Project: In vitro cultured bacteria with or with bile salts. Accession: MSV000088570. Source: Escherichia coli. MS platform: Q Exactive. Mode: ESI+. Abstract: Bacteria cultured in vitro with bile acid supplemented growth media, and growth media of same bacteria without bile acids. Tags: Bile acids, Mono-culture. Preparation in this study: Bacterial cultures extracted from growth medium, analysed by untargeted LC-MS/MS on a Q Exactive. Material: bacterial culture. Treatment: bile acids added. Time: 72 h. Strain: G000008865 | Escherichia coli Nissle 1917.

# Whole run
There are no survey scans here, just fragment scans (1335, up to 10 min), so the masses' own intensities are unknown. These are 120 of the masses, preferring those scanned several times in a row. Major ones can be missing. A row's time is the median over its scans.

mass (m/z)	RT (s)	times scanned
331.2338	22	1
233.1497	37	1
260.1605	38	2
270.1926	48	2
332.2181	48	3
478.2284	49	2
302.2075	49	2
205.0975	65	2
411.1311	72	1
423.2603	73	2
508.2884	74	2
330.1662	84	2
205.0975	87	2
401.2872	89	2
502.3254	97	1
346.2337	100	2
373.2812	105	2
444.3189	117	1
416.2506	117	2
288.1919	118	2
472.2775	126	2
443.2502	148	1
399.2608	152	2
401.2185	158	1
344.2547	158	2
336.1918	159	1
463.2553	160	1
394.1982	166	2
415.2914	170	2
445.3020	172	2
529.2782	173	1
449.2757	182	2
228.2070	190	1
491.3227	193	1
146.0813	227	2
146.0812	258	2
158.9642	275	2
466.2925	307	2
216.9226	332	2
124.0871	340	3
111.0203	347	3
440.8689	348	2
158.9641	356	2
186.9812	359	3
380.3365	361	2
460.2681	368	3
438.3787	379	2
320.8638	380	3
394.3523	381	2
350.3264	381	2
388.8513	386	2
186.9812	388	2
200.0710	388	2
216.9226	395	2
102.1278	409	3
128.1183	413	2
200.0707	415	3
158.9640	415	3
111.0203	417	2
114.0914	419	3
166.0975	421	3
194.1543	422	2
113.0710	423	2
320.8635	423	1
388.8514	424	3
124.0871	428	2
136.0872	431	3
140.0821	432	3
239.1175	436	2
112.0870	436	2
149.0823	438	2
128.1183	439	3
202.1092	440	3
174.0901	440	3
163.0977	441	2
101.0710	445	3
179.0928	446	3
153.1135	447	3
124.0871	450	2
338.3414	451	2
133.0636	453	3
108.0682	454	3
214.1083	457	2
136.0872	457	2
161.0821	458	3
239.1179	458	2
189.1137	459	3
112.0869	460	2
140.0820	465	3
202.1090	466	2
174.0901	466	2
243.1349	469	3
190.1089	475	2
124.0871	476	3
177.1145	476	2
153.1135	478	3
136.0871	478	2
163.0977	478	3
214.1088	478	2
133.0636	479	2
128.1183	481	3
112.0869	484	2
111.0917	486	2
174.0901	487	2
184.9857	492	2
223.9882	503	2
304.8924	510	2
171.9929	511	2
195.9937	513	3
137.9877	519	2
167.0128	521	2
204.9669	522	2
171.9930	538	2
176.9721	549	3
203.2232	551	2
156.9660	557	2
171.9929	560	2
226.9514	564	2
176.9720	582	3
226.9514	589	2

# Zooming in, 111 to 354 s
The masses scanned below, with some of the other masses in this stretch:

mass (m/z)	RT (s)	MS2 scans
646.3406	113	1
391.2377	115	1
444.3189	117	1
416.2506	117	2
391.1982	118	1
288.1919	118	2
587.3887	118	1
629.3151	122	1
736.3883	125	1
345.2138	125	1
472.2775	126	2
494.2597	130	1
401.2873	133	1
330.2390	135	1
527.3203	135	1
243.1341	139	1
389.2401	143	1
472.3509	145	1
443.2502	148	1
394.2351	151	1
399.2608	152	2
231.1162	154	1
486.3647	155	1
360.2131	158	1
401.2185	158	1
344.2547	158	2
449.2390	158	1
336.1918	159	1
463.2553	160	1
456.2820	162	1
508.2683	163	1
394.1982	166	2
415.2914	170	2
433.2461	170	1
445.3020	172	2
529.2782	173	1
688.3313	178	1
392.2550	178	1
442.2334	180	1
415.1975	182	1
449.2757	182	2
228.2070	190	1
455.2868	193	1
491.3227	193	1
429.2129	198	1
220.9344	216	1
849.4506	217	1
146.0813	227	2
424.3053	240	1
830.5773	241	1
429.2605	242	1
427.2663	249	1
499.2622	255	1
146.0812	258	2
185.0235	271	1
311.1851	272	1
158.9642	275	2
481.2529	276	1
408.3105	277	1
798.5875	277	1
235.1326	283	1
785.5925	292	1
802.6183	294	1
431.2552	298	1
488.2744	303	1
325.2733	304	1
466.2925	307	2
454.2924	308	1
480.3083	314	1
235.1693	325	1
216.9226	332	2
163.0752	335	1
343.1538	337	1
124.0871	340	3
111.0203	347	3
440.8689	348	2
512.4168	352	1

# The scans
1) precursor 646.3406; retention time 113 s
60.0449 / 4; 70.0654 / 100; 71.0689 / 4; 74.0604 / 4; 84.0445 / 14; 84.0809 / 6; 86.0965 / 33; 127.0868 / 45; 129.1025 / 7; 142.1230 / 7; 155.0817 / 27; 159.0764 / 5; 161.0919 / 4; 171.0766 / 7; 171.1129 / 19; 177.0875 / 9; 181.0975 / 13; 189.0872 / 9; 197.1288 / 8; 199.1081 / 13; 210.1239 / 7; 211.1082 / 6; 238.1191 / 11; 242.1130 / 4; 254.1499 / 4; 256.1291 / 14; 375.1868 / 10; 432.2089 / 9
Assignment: C27H48N7O11+; most likely C27H47N7O11 as [M+H]+. No structure assigned. Estimated probability 0.90.
Peak formulas, by exact mass:
  m/z 70.0654 C4H8N+
  m/z 74.0604 C3H8NO+
  m/z 84.0445 C4H6NO+
  m/z 84.0809 C5H10N+
  m/z 86.0965 C5H12N+
  m/z 127.0868 C6H11N2O+
  m/z 129.1025 C6H13N2O+
  m/z 142.1230 C8H16NO+
  m/z 155.0817 C7H11N2O2+
  m/z 159.0764 C6H11N2O3+
  m/z 161.0919 C6H13N2O3+
  m/z 171.0766 C7H11N2O3+
  m/z 171.1129 C8H15N2O2+
  m/z 177.0875 C6H13N2O4+
  m/z 181.0975 C9H13N2O2+
  m/z 189.0872 C7H13N2O4+
  m/z 197.1288 C10H17N2O2+
  m/z 199.1081 C9H15N2O3+
  m/z 210.1239 C10H16N3O2+
  m/z 211.1082 C10H15N2O3+
  m/z 238.1191 C11H16N3O3+
  m/z 242.1130 C10H16N3O4+
  m/z 256.1291 C11H18N3O4+
  m/z 432.2089 C17H30N5O8+

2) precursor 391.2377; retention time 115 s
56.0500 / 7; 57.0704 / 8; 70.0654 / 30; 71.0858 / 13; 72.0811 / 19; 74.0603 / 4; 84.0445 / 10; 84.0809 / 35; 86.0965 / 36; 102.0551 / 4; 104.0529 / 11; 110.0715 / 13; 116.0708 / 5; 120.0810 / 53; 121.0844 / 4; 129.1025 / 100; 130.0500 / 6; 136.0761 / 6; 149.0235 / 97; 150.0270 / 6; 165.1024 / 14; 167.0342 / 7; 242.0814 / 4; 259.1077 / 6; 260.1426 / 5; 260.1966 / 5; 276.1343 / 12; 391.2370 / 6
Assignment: Ion formula probably C17H35N4O4S+. The call may need more than this one scan. Estimated probability 0.55.
Peak formulas, by exact mass:
  m/z 56.0500 C3H6N+
  m/z 57.0704 C4H9+
  m/z 70.0654 C4H8N+
  m/z 71.0858 C5H11+
  m/z 72.0811 C4H10N+
  m/z 74.0603 C3H8NO+
  m/z 84.0445 C4H6NO+
  m/z 84.0809 C5H10N+
  m/z 86.0965 C5H12N+
  m/z 104.0529 C4H10NS+
  m/z 110.0715 C5H8N3+
  m/z 116.0708 C5H10NO2+
  m/z 120.0810 C8H10N+
  m/z 129.1025 C6H13N2O+
  m/z 130.0500 C5H8NO3+
  m/z 136.0761 C8H10NO+
  m/z 149.0235 C8H5O3+
  m/z 165.1024 C9H13N2O+
  m/z 167.0342 C8H7O4+
  m/z 260.1426 C11H22N3O2S+
  m/z 260.1966 C12H26N3O3+
  m/z 391.2370 precursor

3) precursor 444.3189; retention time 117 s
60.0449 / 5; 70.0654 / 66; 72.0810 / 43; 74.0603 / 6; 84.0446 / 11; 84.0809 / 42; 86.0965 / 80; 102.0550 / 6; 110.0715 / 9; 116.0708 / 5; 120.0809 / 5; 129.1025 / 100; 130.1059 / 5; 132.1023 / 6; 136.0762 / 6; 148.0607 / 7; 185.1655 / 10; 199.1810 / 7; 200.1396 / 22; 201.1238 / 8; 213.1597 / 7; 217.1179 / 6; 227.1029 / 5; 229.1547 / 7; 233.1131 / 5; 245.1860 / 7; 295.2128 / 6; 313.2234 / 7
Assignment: C21H42N5O5+; most likely C21H41N5O5 as [M+H]+. No structure assigned. Estimated probability 0.95.
Peak formulas, by exact mass:
  m/z 60.0449 C2H6NO+
  m/z 70.0654 C4H8N+
  m/z 72.0810 C4H10N+
  m/z 74.0603 C3H8NO+
  m/z 84.0446 C4H6NO+
  m/z 84.0809 C5H10N+
  m/z 86.0965 C5H12N+
  m/z 102.0550 C4H8NO2+
  m/z 110.0715 C5H8N3+
  m/z 116.0708 C5H10NO2+
  m/z 120.0809 C8H10N+
  m/z 129.1025 C6H13N2O+
  m/z 132.1023 C6H14NO2+
  m/z 136.0762 C8H10NO+
  m/z 148.0607 C5H10NO4+
  m/z 185.1655 C10H21N2O+
  m/z 199.1810 C11H23N2O+
  m/z 200.1396 C9H18N3O2+
  m/z 201.1238 C9H17N2O3+
  m/z 213.1597 C11H21N2O2+
  m/z 217.1179 C9H17N2O4+
  m/z 227.1029 C10H15N2O4+
  m/z 229.1547 C11H21N2O3+
  m/z 233.1131 C9H17N2O5+
  m/z 245.1860 C12H25N2O3+
  m/z 295.2128 C15H27N4O2+
  m/z 313.2234 C15H29N4O3+

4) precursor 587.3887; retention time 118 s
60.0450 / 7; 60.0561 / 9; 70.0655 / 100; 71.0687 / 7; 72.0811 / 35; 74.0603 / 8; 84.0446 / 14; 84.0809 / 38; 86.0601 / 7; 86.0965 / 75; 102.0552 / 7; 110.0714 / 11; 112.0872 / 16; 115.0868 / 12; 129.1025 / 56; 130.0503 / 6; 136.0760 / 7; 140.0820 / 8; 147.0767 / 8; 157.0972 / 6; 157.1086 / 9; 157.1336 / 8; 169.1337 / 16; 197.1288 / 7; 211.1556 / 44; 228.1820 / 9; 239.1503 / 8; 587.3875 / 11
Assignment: Fragments with one fitting formula: 147.0767 C5H11N2O3+, 140.0820 C6H10N3O+, 136.0760 C8H10NO+, 130.0503 C5H8NO3+, 129.1025 C6H13N2O+, 115.0868 C5H11N2O+, 110.0714 C5H8N3+, 102.0552 C4H8NO2+, 86.0965 C5H12N+, 86.0601 C4H8NO+, 84.0809 C5H10N+, 84.0446 C4H6NO+, 74.0603 C3H8NO+, 72.0811 C4H10N+, 70.0655 C4H8N+, 60.0450 C2H6NO+.

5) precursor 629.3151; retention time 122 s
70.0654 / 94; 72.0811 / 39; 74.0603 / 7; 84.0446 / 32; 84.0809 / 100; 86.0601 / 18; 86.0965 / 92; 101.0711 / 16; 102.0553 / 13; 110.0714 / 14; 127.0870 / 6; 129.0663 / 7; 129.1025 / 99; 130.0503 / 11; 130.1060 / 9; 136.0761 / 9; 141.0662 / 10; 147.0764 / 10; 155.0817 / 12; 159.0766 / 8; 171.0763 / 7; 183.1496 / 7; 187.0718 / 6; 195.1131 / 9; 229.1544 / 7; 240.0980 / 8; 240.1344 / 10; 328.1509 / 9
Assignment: C27H45N6O11+; most likely C27H44N6O11 as [M+H]+. No structure assigned. A better scan would help confirm this. Estimated probability 0.86.
Peak formulas, by exact mass:
  m/z 70.0654 C4H8N+
  m/z 72.0811 C4H10N+
  m/z 74.0603 C3H8NO+
  m/z 84.0446 C4H6NO+
  m/z 84.0809 C5H10N+
  m/z 86.0601 C4H8NO+
  m/z 86.0965 C5H12N+
  m/z 101.0711 C4H9N2O+
  m/z 102.0553 C4H8NO2+
  m/z 110.0714 C5H8N3+
  m/z 127.0870 C6H11N2O+
  m/z 129.0663 C5H9N2O2+
  m/z 129.1025 C6H13N2O+
  m/z 130.0503 C5H8NO3+
  m/z 136.0761 C8H10NO+
  m/z 141.0662 C6H9N2O2+
  m/z 147.0764 C5H11N2O3+
  m/z 155.0817 C7H11N2O2+
  m/z 159.0766 C6H11N2O3+
  m/z 171.0763 C7H11N2O3+
  m/z 183.1496 C10H19N2O+
  m/z 187.0718 C7H11N2O4+
  m/z 195.1131 C10H15N2O2+
  m/z 229.1544 C11H21N2O3+
  m/z 240.0980 C10H14N3O4+
  m/z 240.1344 C11H18N3O3+
  m/z 328.1509 C14H22N3O6+

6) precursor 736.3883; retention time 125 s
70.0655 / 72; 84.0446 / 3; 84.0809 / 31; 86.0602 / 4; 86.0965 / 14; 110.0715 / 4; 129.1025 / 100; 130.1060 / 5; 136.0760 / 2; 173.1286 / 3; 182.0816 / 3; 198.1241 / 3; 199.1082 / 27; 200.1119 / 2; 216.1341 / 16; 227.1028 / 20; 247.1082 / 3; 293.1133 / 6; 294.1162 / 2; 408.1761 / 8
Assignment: C34H54N7O11+; most likely C34H53N7O11 as [M+H]+. No structure assigned. Estimated probability 0.97.
Peak formulas, by exact mass:
  m/z 70.0655 C4H8N+
  m/z 84.0809 C5H10N+
  m/z 86.0602 C4H8NO+
  m/z 86.0965 C5H12N+
  m/z 110.0715 C5H8N3+
  m/z 129.1025 C6H13N2O+
  m/z 199.1082 C9H15N2O3+
  m/z 216.1341 C9H18N3O3+
  m/z 227.1028 C10H15N2O4+
  m/z 408.1761 C19H26N3O7+

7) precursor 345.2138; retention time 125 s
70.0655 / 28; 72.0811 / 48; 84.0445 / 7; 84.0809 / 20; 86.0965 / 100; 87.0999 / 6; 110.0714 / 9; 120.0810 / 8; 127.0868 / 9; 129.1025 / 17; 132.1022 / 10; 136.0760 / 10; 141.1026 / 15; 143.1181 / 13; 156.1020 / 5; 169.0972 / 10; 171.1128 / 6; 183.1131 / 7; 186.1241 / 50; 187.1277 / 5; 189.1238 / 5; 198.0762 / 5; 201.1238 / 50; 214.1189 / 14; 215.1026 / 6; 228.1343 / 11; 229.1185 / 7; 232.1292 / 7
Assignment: C15H29N4O5+; most likely C15H28N4O5 as [M+H]+. No structure assigned. Estimated probability 0.96.
Candidates for C15H28N4O5 [M+H]+, with the chance of each:
  Asn-Val-Ile, CCC(C)C(NC(=O)C(NC(=O)C(N)CC(N)=O)C(C)C)C(=O)O 0.16
  Asn-Val-Leu, CC(C)CC(NC(=O)C(NC(=O)C(N)CC(N)=O)C(C)C)C(=O)O 0.06
  none of these 0.78
Peak formulas, by exact mass:
  m/z 70.0655 C4H8N+
  m/z 72.0811 C4H10N+
  m/z 84.0445 C4H6NO+
  m/z 84.0809 C5H10N+
  m/z 86.0965 C5H12N+
  m/z 110.0714 C5H8N3+
  m/z 120.0810 C8H10N+
  m/z 127.0868 C6H11N2O+
  m/z 129.1025 C6H13N2O+
  m/z 132.1022 C6H14NO2+
  m/z 136.0760 C8H10NO+
  m/z 141.1026 C7H13N2O+
  m/z 143.1181 C7H15N2O+
  m/z 156.1020 C8H14NO2+
  m/z 169.0972 C8H13N2O2+
  m/z 171.1128 C8H15N2O2+
  m/z 183.1131 C9H15N2O2+
  m/z 186.1241 C8H16N3O2+
  m/z 189.1238 C8H17N2O3+
  m/z 198.0762 C9H12NO4+
  m/z 201.1238 C9H17N2O3+
  m/z 214.1189 C9H16N3O3+
  m/z 215.1026 C9H15N2O4+
  m/z 228.1343 C10H18N3O3+
  m/z 229.1185 C10H17N2O4+
  m/z 232.1292 C9H18N3O4+

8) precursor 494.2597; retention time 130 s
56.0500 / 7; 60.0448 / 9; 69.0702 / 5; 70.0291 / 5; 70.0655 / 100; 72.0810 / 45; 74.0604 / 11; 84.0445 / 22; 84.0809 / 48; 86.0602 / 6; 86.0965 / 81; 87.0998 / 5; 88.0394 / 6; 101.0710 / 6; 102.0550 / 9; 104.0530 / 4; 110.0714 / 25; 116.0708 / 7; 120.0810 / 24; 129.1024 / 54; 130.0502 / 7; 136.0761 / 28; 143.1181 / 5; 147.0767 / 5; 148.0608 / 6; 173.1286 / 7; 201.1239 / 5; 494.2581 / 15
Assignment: C21H37N5NaO7+; most likely C21H37N5O7 as [M+Na]+. No structure assigned. This ion alone may not settle the call. Estimated probability 0.91.
Peak formulas, by exact mass:
  m/z 56.0500 C3H6N+
  m/z 60.0448 C2H6NO+
  m/z 69.0702 C5H9+
  m/z 70.0291 C3H4NO+
  m/z 70.0655 C4H8N+
  m/z 72.0810 C4H10N+
  m/z 74.0604 C3H8NO+
  m/z 84.0445 C4H6NO+
  m/z 84.0809 C5H10N+
  m/z 86.0602 C4H8NO+
  m/z 86.0965 C5H12N+
  m/z 88.0394 C3H6NO2+
  m/z 101.0710 C4H9N2O+
  m/z 102.0550 C4H8NO2+
  m/z 110.0714 C5H8N3+
  m/z 116.0708 C5H10NO2+
  m/z 120.0810 C8H10N+
  m/z 129.1024 C6H13N2O+
  m/z 130.0502 C5H8NO3+
  m/z 136.0761 C8H10NO+
  m/z 143.1181 C7H15N2O+
  m/z 147.0767 C5H11N2O3+
  m/z 148.0608 C5H10NO4+
  m/z 173.1286 C8H17N2O2+
  m/z 201.1239 C9H17N2O3+
  m/z 494.2581 precursor

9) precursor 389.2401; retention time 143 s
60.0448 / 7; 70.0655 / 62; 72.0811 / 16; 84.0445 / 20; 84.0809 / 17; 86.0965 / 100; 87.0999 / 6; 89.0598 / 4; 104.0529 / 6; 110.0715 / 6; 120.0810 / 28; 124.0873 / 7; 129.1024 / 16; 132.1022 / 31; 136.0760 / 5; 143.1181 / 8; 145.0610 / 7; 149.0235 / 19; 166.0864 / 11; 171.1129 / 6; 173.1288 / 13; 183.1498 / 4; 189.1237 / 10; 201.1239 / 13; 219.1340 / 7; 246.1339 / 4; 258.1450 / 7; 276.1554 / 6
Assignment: C17H33N4O6+; most likely C17H32N4O6 as [M+H]+. No structure assigned. Estimated probability 0.95.
Peak formulas, by exact mass:
  m/z 60.0448 C2H6NO+
  m/z 70.0655 C4H8N+
  m/z 72.0811 C4H10N+
  m/z 84.0445 C4H6NO+
  m/z 84.0809 C5H10N+
  m/z 86.0965 C5H12N+
  m/z 110.0715 C5H8N3+
  m/z 120.0810 C8H10N+
  m/z 124.0873 C6H10N3+
  m/z 129.1024 C6H13N2O+
  m/z 132.1022 C6H14NO2+
  m/z 136.0760 C8H10NO+
  m/z 143.1181 C7H15N2O+
  m/z 145.0610 C5H9N2O3+
  m/z 149.0235 C8H5O3+
  m/z 166.0864 C9H12NO2+
  m/z 171.1129 C8H15N2O2+
  m/z 173.1288 C8H17N2O2+
  m/z 183.1498 C10H19N2O+
  m/z 189.1237 C8H17N2O3+
  m/z 201.1239 C9H17N2O3+
  m/z 219.1340 C9H19N2O4+
  m/z 246.1339 C11H20NO5+
  m/z 258.1450 C11H20N3O4+
  m/z 276.1554 C11H22N3O5+

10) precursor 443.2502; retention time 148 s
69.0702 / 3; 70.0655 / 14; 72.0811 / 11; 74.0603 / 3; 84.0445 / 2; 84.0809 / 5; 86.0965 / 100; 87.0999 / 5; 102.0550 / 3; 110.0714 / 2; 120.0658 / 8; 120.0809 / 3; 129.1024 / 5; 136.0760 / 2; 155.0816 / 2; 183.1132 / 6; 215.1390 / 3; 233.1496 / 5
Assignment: Composition C20H35N4O7+; not identified further. This ion alone may not settle the call. Estimated probability 0.93.
Peak formulas, by exact mass:
  m/z 70.0655 C4H8N+
  m/z 72.0811 C4H10N+
  m/z 84.0809 C5H10N+
  m/z 86.0965 C5H12N+
  m/z 120.0658 C4H10NO3+
  m/z 129.1024 C6H13N2O+
  m/z 183.1132 C9H15N2O2+
  m/z 233.1496 C10H21N2O4+

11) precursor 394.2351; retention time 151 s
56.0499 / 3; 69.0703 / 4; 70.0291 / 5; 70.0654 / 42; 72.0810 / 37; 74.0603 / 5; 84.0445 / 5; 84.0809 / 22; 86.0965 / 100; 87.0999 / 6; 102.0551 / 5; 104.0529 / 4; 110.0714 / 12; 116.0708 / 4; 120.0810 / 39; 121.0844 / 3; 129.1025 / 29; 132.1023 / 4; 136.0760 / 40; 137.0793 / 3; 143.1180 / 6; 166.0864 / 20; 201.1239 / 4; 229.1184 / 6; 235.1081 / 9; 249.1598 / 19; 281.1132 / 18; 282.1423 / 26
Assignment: C20H32N3O5+; most likely C20H31N3O5 as [M+H]+. No structure assigned. Estimated probability 0.97.
Peak formulas, by exact mass:
  m/z 69.0703 C5H9+
  m/z 70.0291 C3H4NO+
  m/z 70.0654 C4H8N+
  m/z 72.0810 C4H10N+
  m/z 74.0603 C3H8NO+
  m/z 84.0445 C4H6NO+
  m/z 84.0809 C5H10N+
  m/z 86.0965 C5H12N+
  m/z 102.0551 C4H8NO2+
  m/z 110.0714 C5H8N3+
  m/z 120.0810 C8H10N+
  m/z 129.1025 C6H13N2O+
  m/z 136.0760 C8H10NO+
  m/z 143.1180 C7H15N2O+
  m/z 166.0864 C9H12NO2+
  m/z 201.1239 C9H17N2O3+
  m/z 229.1184 C10H17N2O4+
  m/z 235.1081 C12H15N2O3+
  m/z 249.1598 C14H21N2O2+
  m/z 281.1132 C13H17N2O5+

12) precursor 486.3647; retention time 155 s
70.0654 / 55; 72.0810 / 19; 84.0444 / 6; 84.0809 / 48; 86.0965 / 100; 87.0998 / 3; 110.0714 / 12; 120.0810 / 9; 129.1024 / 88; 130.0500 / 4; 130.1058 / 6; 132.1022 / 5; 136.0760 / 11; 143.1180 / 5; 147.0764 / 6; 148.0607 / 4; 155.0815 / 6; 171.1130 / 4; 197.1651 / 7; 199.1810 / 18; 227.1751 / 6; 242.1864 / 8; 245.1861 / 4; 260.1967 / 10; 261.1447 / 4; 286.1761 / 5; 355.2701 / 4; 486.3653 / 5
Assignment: C24H48N5O5+; most likely C24H47N5O5 as [M+H]+. No structure assigned. Estimated probability 0.99.
Peak formulas, by exact mass:
  m/z 70.0654 C4H8N+
  m/z 72.0810 C4H10N+
  m/z 84.0444 C4H6NO+
  m/z 84.0809 C5H10N+
  m/z 86.0965 C5H12N+
  m/z 110.0714 C5H8N3+
  m/z 120.0810 C8H10N+
  m/z 129.1024 C6H13N2O+
  m/z 130.0500 C5H8NO3+
  m/z 132.1022 C6H14NO2+
  m/z 136.0760 C8H10NO+
  m/z 143.1180 C7H15N2O+
  m/z 147.0764 C5H11N2O3+
  m/z 155.0815 C7H11N2O2+
  m/z 171.1130 C8H15N2O2+
  m/z 197.1651 C11H21N2O+
  m/z 199.1810 C11H23N2O+
  m/z 227.1751 C12H23N2O2+
  m/z 242.1864 C12H24N3O2+
  m/z 260.1967 C12H26N3O3+
  m/z 286.1761 C13H24N3O4+
  m/z 486.3653 precursor

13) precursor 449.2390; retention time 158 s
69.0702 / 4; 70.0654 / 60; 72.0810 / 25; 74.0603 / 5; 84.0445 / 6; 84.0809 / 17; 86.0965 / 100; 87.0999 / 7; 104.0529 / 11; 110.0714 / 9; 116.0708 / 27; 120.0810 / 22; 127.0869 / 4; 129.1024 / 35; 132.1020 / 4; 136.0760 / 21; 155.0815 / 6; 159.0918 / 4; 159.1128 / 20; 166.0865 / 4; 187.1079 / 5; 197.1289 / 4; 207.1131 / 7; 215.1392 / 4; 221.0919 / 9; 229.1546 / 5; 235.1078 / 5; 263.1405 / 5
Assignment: C22H33N4O6+; most likely C22H32N4O6 as [M+H]+. No structure assigned. Estimated probability 0.95.
Peak formulas, by exact mass:
  m/z 70.0654 C4H8N+
  m/z 72.0810 C4H10N+
  m/z 74.0603 C3H8NO+
  m/z 84.0445 C4H6NO+
  m/z 84.0809 C5H10N+
  m/z 86.0965 C5H12N+
  m/z 110.0714 C5H8N3+
  m/z 116.0708 C5H10NO2+
  m/z 120.0810 C8H10N+
  m/z 127.0869 C6H11N2O+
  m/z 129.1024 C6H13N2O+
  m/z 132.1020 C6H14NO2+
  m/z 136.0760 C8H10NO+
  m/z 155.0815 C7H11N2O2+
  m/z 159.1128 C7H15N2O2+
  m/z 187.1079 C8H15N2O3+
  m/z 207.1131 C11H15N2O2+
  m/z 221.0919 C11H13N2O3+
  m/z 229.1546 C11H21N2O3+
  m/z 235.1078 C12H15N2O3+
  m/z 263.1405 C14H19N2O3+

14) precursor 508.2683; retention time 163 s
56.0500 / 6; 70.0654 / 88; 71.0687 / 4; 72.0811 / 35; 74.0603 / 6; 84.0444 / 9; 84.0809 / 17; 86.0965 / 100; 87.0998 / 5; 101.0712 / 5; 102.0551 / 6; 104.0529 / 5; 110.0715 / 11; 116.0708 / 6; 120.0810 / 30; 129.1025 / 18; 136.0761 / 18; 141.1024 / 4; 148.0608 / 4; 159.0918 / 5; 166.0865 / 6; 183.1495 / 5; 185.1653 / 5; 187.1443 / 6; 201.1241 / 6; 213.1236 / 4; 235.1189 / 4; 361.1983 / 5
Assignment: Fragments with one fitting formula: 159.0918 C10H11N2+, 136.0761 C8H10NO+, 129.1025 C6H13N2O+, 120.0810 C8H10N+, 116.0708 C5H10NO2+, 102.0551 C4H8NO2+, 86.0965 C5H12N+, 84.0809 C5H10N+, 84.0444 C4H6NO+, 74.0603 C3H8NO+, 72.0811 C4H10N+, 70.0654 C4H8N+, 56.0500 C3H6N+.

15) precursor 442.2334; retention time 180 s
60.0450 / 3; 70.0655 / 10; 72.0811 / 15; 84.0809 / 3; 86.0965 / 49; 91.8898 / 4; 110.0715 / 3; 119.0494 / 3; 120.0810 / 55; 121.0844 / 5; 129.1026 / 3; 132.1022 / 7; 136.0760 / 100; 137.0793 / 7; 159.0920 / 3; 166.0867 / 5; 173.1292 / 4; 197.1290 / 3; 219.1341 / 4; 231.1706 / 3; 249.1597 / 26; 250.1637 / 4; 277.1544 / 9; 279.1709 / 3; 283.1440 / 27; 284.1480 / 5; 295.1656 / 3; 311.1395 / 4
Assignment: C24H32N3O5+; most likely C24H31N3O5 as [M+H]+. No structure assigned. Estimated probability 0.99. Class: Carboxylic acids and derivatives.
Candidates for C24H31N3O5 [M+H]+, with the chance of each:
  Tyr-Leu-Phe, CC(C)CC(NC(=O)C(N)Cc1ccc(O)cc1)C(=O)NC(Cc1ccccc1)C(=O)O 0.06
  Tyr-Phe-Leu, CC(C)CC(NC(=O)C(Cc1ccccc1)NC(=O)C(N)Cc1ccc(O)cc1)C(=O)O 0.05
  Tyr-Phe-Ile, CCC(C)C(NC(=O)C(Cc1ccccc1)NC(=O)C(N)Cc1ccc(O)cc1)C(=O)O 0.04
  none of these 0.85
Peak formulas, by exact mass:
  m/z 70.0655 C4H8N+
  m/z 72.0811 C4H10N+
  m/z 86.0965 C5H12N+
  m/z 120.0810 C8H10N+
  m/z 132.1022 C6H14NO2+
  m/z 136.0760 C8H10NO+
  m/z 166.0867 C9H12NO2+
  m/z 219.1341 C9H19N2O4+
  m/z 249.1597 C14H21N2O2+
  m/z 277.1544 C15H21N2O3+
  m/z 283.1440 C17H19N2O2+

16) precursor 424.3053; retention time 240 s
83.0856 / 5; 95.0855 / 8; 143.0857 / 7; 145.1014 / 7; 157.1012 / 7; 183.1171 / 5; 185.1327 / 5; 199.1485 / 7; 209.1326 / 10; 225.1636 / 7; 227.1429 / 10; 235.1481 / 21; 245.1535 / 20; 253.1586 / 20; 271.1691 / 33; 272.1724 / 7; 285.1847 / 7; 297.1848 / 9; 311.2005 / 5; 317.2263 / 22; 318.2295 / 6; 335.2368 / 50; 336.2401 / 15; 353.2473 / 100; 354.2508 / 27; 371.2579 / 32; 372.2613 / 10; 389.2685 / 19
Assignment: [M+NH4]+ of C24H38O5; best candidate, uncertain: 7-Ketodeoxycholic acid, CC(CCC(=O)O)C1CCC2C3C(=O)CC4CC(O)CCC4(C)C3CC(O)C12C. Estimated probability 0.67.
Candidates for C24H38O5 [M+NH4]+, with the chance of each:
  7-Ketodeoxycholic acid, CC(CCC(=O)O)C1CCC2C3C(=O)CC4CC(O)CCC4(C)C3CC(O)C12C 0.67
  none of these 0.33
Peak formulas, by exact mass:
  m/z 83.0856 C6H11+
  m/z 95.0855 C7H11+
  m/z 143.0857 C11H11+
  m/z 145.1014 C11H13+
  m/z 157.1012 C12H13+
  m/z 183.1171 C14H15+
  m/z 185.1327 C14H17+
  m/z 199.1485 C15H19+
  m/z 209.1326 C16H17+
  m/z 225.1636 C17H21+
  m/z 227.1429 C16H19O+
  m/z 311.2005 C21H27O2+
  m/z 335.2368 C24H31O+
  m/z 353.2473 C24H33O2+
  m/z 371.2579 C24H35O3+
  m/z 389.2685 C24H37O4+

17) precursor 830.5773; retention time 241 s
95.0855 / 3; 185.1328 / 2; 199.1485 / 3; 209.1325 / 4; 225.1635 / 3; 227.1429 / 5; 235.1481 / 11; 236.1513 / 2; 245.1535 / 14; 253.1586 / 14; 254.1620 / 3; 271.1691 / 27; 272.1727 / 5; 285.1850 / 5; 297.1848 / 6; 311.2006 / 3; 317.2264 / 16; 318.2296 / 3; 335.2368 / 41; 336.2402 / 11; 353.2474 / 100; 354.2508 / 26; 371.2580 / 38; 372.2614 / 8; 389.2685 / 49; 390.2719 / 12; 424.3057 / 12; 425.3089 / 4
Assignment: Elutes with scan 16, and the two masses fit one molecule, C24H38O5, as [M+NH4]+ there and [2M+NH4]+ here. Going by this scan only: Likely 3-Dehydrocholic acid, CC(CCC(=O)O)C1CCC2C3C(O)CC4CC(=O)CCC4(C)C3CC(O)C12C or a close isomer (C24H38O5, [2M+NH4]+). This ion alone may not settle the call. Estimated probability 0.79.
Peak formulas, by exact mass:
  m/z 209.1325 C16H17+
  m/z 227.1429 C16H19O+
  m/z 235.1481 C18H19+
  m/z 245.1535 C16H21O2+
  m/z 253.1586 C18H21O+
  m/z 271.1691 C18H23O2+
  m/z 285.1850 C19H25O2+
  m/z 297.1848 C20H25O2+
  m/z 317.2264 C24H29+
  m/z 335.2368 C24H31O+
  m/z 353.2474 C24H33O2+
  m/z 371.2580 C24H35O3+
  m/z 389.2685 C24H37O4+
  m/z 424.3057 C24H42NO5+

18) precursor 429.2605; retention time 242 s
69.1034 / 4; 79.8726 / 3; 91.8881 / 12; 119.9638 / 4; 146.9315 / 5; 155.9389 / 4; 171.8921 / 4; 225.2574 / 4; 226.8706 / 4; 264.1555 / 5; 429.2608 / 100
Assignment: Appears at about the same time as scan 16, and the two masses fit one molecule, C24H38O5, as [M+NH4]+ there and [M+Na]+ here. So this ion is probably C24H38NaO5+.

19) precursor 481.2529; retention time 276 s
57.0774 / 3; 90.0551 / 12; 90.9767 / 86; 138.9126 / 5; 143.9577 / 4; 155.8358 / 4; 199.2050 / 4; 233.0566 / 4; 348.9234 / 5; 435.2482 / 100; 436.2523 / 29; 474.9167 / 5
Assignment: Mass differences fit CH2O2 to 435.2482. Fragments with one fitting formula: 90.0551 C3H8NO2+.

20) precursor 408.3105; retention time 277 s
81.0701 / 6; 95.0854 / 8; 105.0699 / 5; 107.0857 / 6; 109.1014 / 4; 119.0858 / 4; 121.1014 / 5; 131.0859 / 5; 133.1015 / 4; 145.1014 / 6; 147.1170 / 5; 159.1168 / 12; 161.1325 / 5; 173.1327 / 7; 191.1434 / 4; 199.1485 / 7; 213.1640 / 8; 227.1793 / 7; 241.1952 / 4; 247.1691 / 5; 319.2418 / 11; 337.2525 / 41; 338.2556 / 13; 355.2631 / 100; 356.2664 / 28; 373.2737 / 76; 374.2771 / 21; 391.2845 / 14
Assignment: [M+NH4]+ of C24H38O4; a weak lead is 7alpha-hydroxy-3-oxo-5beta-cholan-24-oate, CC(CCC(=O)O)C1CCC2C3C(O)CC4CC(=O)CCC4(C)C3CCC12C or something close to it. Estimated probability 0.67.
Peak formulas, by exact mass:
  m/z 81.0701 C6H9+
  m/z 95.0854 C7H11+
  m/z 105.0699 C8H9+
  m/z 107.0857 C8H11+
  m/z 109.1014 C8H13+
  m/z 119.0858 C9H11+
  m/z 121.1014 C9H13+
  m/z 131.0859 C10H11+
  m/z 133.1015 C10H13+
  m/z 145.1014 C11H13+
  m/z 147.1170 C11H15+
  m/z 159.1168 C12H15+
  m/z 161.1325 C12H17+
  m/z 173.1327 C13H17+
  m/z 191.1434 C13H19O+
  m/z 199.1485 C15H19+
  m/z 213.1640 C16H21+
  m/z 247.1691 C16H23O2+
  m/z 319.2418 C24H31+
  m/z 337.2525 C24H33O+
  m/z 355.2631 C24H35O2+
  m/z 373.2737 C24H37O3+
  m/z 391.2845 C24H39O4+

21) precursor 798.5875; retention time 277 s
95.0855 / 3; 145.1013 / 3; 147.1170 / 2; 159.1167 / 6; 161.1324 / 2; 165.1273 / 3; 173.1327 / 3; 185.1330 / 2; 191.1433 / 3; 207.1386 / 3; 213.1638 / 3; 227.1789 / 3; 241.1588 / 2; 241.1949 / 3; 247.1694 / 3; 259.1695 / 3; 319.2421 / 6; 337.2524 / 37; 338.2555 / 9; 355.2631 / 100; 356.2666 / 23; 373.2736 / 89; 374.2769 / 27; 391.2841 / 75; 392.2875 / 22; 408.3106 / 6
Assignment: Comes out with scan 20, and together they fit one molecule, C24H38O4, as [M+NH4]+ there and [2M+NH4]+ here. [2M+NH4]+ of C24H38O4; a weak lead is 7alpha-hydroxy-3-oxo-5beta-cholan-24-oate, CC(CCC(=O)O)C1CCC2C3C(O)CC4CC(=O)CCC4(C)C3CCC12C or something close to it. This ion alone may not settle the call. Estimated probability 0.64.
Peak formulas, by exact mass:
  m/z 159.1167 C12H15+
  m/z 319.2421 C24H31+
  m/z 337.2524 C24H33O+
  m/z 355.2631 C24H35O2+
  m/z 373.2736 C24H37O3+
  m/z 391.2841 C24H39O4+
  m/z 408.3106 C24H42NO4+

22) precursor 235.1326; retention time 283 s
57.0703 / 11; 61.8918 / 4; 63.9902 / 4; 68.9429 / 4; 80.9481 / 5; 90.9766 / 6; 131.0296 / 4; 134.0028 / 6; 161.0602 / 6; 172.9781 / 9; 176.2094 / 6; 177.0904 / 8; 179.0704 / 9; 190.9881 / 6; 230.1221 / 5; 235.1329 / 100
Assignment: Ion formula probably C14H19O3+.

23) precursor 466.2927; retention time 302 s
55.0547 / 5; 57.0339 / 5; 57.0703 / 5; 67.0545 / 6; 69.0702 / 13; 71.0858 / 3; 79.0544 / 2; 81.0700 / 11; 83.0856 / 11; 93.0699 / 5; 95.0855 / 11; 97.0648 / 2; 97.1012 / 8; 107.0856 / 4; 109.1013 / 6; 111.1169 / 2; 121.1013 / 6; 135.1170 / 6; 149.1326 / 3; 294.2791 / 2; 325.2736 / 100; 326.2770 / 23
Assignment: [M+H]+ of LPE 17:1, C22H44NO7P (rule-based lipid annotation). Double-bond position and branching are not determined.
Peak formulas, by exact mass:
  m/z 55.0547 C4H7+
  m/z 57.0339 C3H5O+
  m/z 57.0703 C4H9+
  m/z 67.0545 C5H7+
  m/z 69.0702 C5H9+
  m/z 81.0700 C6H9+
  m/z 83.0856 C6H11+
  m/z 93.0699 C7H9+
  m/z 95.0855 C7H11+
  m/z 97.1012 C7H13+
  m/z 109.1013 C8H13+
  m/z 121.1013 C9H13+
  m/z 135.1170 C10H15+
  m/z 325.2736 C20H37O3+

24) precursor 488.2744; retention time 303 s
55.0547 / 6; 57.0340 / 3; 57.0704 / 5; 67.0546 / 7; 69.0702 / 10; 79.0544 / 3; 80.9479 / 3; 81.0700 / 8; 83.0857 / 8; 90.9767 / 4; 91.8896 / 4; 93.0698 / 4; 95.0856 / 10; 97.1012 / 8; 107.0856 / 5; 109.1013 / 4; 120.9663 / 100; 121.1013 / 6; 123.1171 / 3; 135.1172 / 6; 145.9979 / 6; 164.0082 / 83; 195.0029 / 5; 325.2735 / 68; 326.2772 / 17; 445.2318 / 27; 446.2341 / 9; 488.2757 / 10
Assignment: Comes out with scan 23, and together they fit one molecule, C22H44NO7P, as [M+H]+ there and [M+Na]+ here. That would make the ion C22H44NNaO7P+.
Peak formulas, by exact mass:
  m/z 55.0547 C4H7+
  m/z 57.0704 C4H9+
  m/z 67.0546 C5H7+
  m/z 69.0702 C5H9+
  m/z 81.0700 C6H9+
  m/z 83.0857 C6H11+
  m/z 93.0698 C7H9+
  m/z 95.0856 C7H11+
  m/z 97.1012 C7H13+
  m/z 107.0856 C8H11+
  m/z 109.1013 C8H13+
  m/z 121.1013 C9H13+
  m/z 135.1172 C10H15+
  m/z 145.9979 C2H6NNaO3P+
  m/z 164.0082 C2H8NNaO4P+
  m/z 195.0029 C3H9NaO6P+
  m/z 325.2735 C20H37O3+
  m/z 445.2318 C20H39NaO7P+
  m/z 488.2757 precursor

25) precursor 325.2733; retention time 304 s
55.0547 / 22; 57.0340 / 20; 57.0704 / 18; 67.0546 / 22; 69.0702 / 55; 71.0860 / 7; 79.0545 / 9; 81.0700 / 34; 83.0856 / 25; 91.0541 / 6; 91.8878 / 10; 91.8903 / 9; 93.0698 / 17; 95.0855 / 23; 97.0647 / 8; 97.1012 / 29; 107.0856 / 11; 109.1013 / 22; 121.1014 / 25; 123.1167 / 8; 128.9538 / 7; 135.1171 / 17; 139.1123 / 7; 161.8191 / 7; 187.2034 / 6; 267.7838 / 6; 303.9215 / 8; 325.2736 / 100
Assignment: C20H37O3+; most likely C20H38O4 as [M+H-H2O]+. No structure assigned. Estimated probability 0.88.
Peak formulas, by exact mass:
  m/z 55.0547 C4H7+
  m/z 57.0340 C3H5O+
  m/z 57.0704 C4H9+
  m/z 67.0546 C5H7+
  m/z 69.0702 C5H9+
  m/z 71.0860 C5H11+
  m/z 79.0545 C6H7+
  m/z 81.0700 C6H9+
  m/z 83.0856 C6H11+
  m/z 91.0541 C7H7+
  m/z 93.0698 C7H9+
  m/z 95.0855 C7H11+
  m/z 97.0647 C6H9O+
  m/z 97.1012 C7H13+
  m/z 107.0856 C8H11+
  m/z 109.1013 C8H13+
  m/z 121.1014 C9H13+
  m/z 123.1167 C9H15+
  m/z 135.1171 C10H15+
  m/z 139.1123 C9H15O+
  m/z 325.2736 precursor

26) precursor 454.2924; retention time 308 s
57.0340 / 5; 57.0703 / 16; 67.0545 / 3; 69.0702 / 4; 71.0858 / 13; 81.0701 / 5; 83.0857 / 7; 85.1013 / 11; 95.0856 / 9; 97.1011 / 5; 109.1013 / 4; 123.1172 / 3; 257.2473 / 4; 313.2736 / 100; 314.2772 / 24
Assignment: Level 3: LPE 16:0 | C21H44NO7P | [M+H]+. Branching and the place of the chain on the backbone are not determined.
Peak formulas, by exact mass:
  m/z 57.0340 C3H5O+
  m/z 57.0703 C4H9+
  m/z 71.0858 C5H11+
  m/z 81.0701 C6H9+
  m/z 83.0857 C6H11+
  m/z 85.1013 C6H13+
  m/z 95.0856 C7H11+
  m/z 97.1011 C7H13+
  m/z 313.2736 C19H37O3+

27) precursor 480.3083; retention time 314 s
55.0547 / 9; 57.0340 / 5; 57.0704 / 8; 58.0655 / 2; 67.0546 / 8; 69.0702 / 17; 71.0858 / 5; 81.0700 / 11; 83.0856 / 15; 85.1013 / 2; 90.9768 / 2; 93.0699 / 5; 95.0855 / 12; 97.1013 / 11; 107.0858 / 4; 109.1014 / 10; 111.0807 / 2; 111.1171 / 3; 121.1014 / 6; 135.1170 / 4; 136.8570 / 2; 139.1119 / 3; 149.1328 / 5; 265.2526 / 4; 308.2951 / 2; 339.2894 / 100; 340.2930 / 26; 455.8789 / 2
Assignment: Fragments are those of a lysophosphatidylethanolamine. Mass fits LPE 18:1, C23H46NO7P, as [M+H]+.
Peak formulas, by exact mass:
  m/z 55.0547 C4H7+
  m/z 57.0340 C3H5O+
  m/z 57.0704 C4H9+
  m/z 67.0546 C5H7+
  m/z 69.0702 C5H9+
  m/z 71.0858 C5H11+
  m/z 81.0700 C6H9+
  m/z 83.0856 C6H11+
  m/z 93.0699 C7H9+
  m/z 95.0855 C7H11+
  m/z 97.1013 C7H13+
  m/z 107.0858 C8H11+
  m/z 109.1014 C8H13+
  m/z 121.1014 C9H13+
  m/z 135.1170 C10H15+
  m/z 149.1328 C11H17+
  m/z 339.2894 C21H39O3+

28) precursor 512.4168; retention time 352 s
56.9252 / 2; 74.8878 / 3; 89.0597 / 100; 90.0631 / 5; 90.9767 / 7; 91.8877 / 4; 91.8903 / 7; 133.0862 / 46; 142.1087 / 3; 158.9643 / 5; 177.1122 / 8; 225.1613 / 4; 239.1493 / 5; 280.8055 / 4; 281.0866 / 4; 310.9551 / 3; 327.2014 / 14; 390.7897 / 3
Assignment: Ion formula probably C26H58NO8+. The call may need more than this one scan. Estimated probability 0.55.
Candidates for C26H54O8 [M+NH4]+, with the chance of each:
  Dodecylheptaglycol, CCCCCCCCCCCCOCCOCCOCCOCCOCCOCCOCCO 0.28
  none of these 0.72
Peak formulas, by exact mass:
  m/z 89.0597 C4H9O2+
  m/z 133.0862 C6H13O3+
  m/z 177.1122 C8H17O4+
  m/z 239.1493 C10H23O6+
  m/z 327.2014 C14H31O8+

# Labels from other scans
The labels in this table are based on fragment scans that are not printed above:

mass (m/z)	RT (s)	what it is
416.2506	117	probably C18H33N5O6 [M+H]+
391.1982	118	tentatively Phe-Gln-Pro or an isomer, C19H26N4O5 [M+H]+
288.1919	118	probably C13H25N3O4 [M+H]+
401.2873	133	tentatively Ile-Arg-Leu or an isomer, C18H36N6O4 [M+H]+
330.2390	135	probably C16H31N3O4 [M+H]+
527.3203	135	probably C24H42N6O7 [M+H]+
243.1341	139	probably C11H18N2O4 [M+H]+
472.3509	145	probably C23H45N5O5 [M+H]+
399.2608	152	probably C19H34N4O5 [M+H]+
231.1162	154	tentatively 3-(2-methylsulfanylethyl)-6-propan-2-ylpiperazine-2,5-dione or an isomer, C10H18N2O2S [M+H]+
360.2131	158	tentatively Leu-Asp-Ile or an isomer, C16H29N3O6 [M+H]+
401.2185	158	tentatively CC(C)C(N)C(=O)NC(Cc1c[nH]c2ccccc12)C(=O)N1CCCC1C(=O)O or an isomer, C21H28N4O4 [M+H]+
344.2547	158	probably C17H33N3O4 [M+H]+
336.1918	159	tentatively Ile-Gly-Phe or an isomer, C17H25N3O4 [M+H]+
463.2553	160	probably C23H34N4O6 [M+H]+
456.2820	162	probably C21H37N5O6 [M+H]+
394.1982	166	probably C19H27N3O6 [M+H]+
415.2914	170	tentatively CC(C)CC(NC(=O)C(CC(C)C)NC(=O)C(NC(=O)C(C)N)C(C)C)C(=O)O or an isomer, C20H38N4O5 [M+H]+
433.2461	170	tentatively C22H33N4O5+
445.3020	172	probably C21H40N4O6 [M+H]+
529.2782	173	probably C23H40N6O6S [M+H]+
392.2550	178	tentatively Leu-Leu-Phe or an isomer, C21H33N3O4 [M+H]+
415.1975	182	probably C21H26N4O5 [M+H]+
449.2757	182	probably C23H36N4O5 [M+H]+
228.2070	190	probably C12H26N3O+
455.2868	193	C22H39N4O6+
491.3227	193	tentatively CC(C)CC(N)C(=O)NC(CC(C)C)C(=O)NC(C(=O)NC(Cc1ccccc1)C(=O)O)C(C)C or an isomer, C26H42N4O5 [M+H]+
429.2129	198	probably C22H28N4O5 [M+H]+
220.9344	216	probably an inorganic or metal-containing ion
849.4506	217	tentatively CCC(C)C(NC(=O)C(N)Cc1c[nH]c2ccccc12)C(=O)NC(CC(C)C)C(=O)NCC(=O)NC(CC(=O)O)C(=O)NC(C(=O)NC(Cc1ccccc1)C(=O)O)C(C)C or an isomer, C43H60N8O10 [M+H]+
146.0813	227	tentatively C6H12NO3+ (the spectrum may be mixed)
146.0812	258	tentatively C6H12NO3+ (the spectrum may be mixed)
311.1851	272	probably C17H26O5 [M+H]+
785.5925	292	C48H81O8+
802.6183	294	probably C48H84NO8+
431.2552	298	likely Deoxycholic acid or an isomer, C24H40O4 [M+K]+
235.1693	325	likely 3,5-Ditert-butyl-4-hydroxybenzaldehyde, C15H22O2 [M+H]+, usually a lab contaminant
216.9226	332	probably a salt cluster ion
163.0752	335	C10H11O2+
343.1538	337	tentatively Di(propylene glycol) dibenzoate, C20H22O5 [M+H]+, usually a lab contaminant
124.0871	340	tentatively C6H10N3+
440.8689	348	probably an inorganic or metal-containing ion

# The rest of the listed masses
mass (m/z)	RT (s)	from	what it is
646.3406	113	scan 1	probably C27H47N7O11 [M+H]+
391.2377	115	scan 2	tentatively C17H35N4O4S+
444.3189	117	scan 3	probably C21H41N5O5 [M+H]+
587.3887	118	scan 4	unlabelled
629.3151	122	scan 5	probably C27H44N6O11 [M+H]+
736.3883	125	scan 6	probably C34H53N7O11 [M+H]+
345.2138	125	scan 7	probably C15H28N4O5 [M+H]+
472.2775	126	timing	probably [M+H]+ of the molecule that gives 494.2597 (C21H37N5O7)
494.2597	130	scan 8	probably C21H37N5O7 [M+Na]+
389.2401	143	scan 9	probably C17H32N4O6 [M+H]+
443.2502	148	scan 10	probably C20H35N4O7+
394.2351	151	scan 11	probably C20H31N3O5 [M+H]+
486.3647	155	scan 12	probably C24H47N5O5 [M+H]+
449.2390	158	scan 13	probably C22H32N4O6 [M+H]+
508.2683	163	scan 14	unlabelled
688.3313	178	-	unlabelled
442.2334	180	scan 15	probably C24H31N3O5 [M+H]+
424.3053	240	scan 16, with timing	tentatively 7-Ketodeoxycholic acid, C24H38O5 [M+NH4]+, though it may just be [M+NH4]+ of the molecule that gives 830.5773 (likely 3-Dehydrocholic acid or an isomer)
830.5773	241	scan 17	likely 3-Dehydrocholic acid or an isomer, C24H38O5 [2M+NH4]+
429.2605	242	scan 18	tentatively C24H38NaO5+
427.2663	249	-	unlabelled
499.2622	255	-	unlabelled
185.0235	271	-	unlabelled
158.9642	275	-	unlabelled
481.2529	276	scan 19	unlabelled
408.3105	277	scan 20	tentatively 7alpha-hydroxy-3-oxo-5beta-cholan-24-oate or an isomer, C24H38O4 [M+NH4]+
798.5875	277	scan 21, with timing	probably [2M+NH4]+ of the molecule that gives 408.3105 (tentatively 7alpha-hydroxy-3-oxo-5beta-cholan-24-oate or an isomer)
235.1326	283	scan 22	tentatively C14H19O3+
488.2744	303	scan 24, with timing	probably [M+Na]+ of the molecule that gives 466.2925 (LPE 17:1)
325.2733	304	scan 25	probably C20H38O4 [M+H-H2O]+
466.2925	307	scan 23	LPE 17:1, C22H44NO7P [M+H]+
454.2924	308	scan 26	LPE 16:0, C21H44NO7P [M+H]+
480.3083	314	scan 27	LPE 18:1, C23H46NO7P [M+H]+
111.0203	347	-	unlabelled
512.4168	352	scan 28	tentatively C26H58NO8+, in a PEG-type series, so probably a contaminant

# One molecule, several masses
- At 130 s, 2 masses probably come from one molecule, C21H37N5O7: 494.2597 [M+Na]+ and 472.2775 [M+H]+.
- At 277 s, 2 masses probably come from one molecule, tentatively 7alpha-hydroxy-3-oxo-5beta-cholan-24-oate or an isomer (C24H38O4): 408.3105 [M+NH4]+ and 798.5875 [2M+NH4]+.
- At 307 s, 2 masses probably come from one molecule, LPE 17:1 (C22H44NO7P): 466.2925 [M+H]+ and 488.2744 [M+Na]+.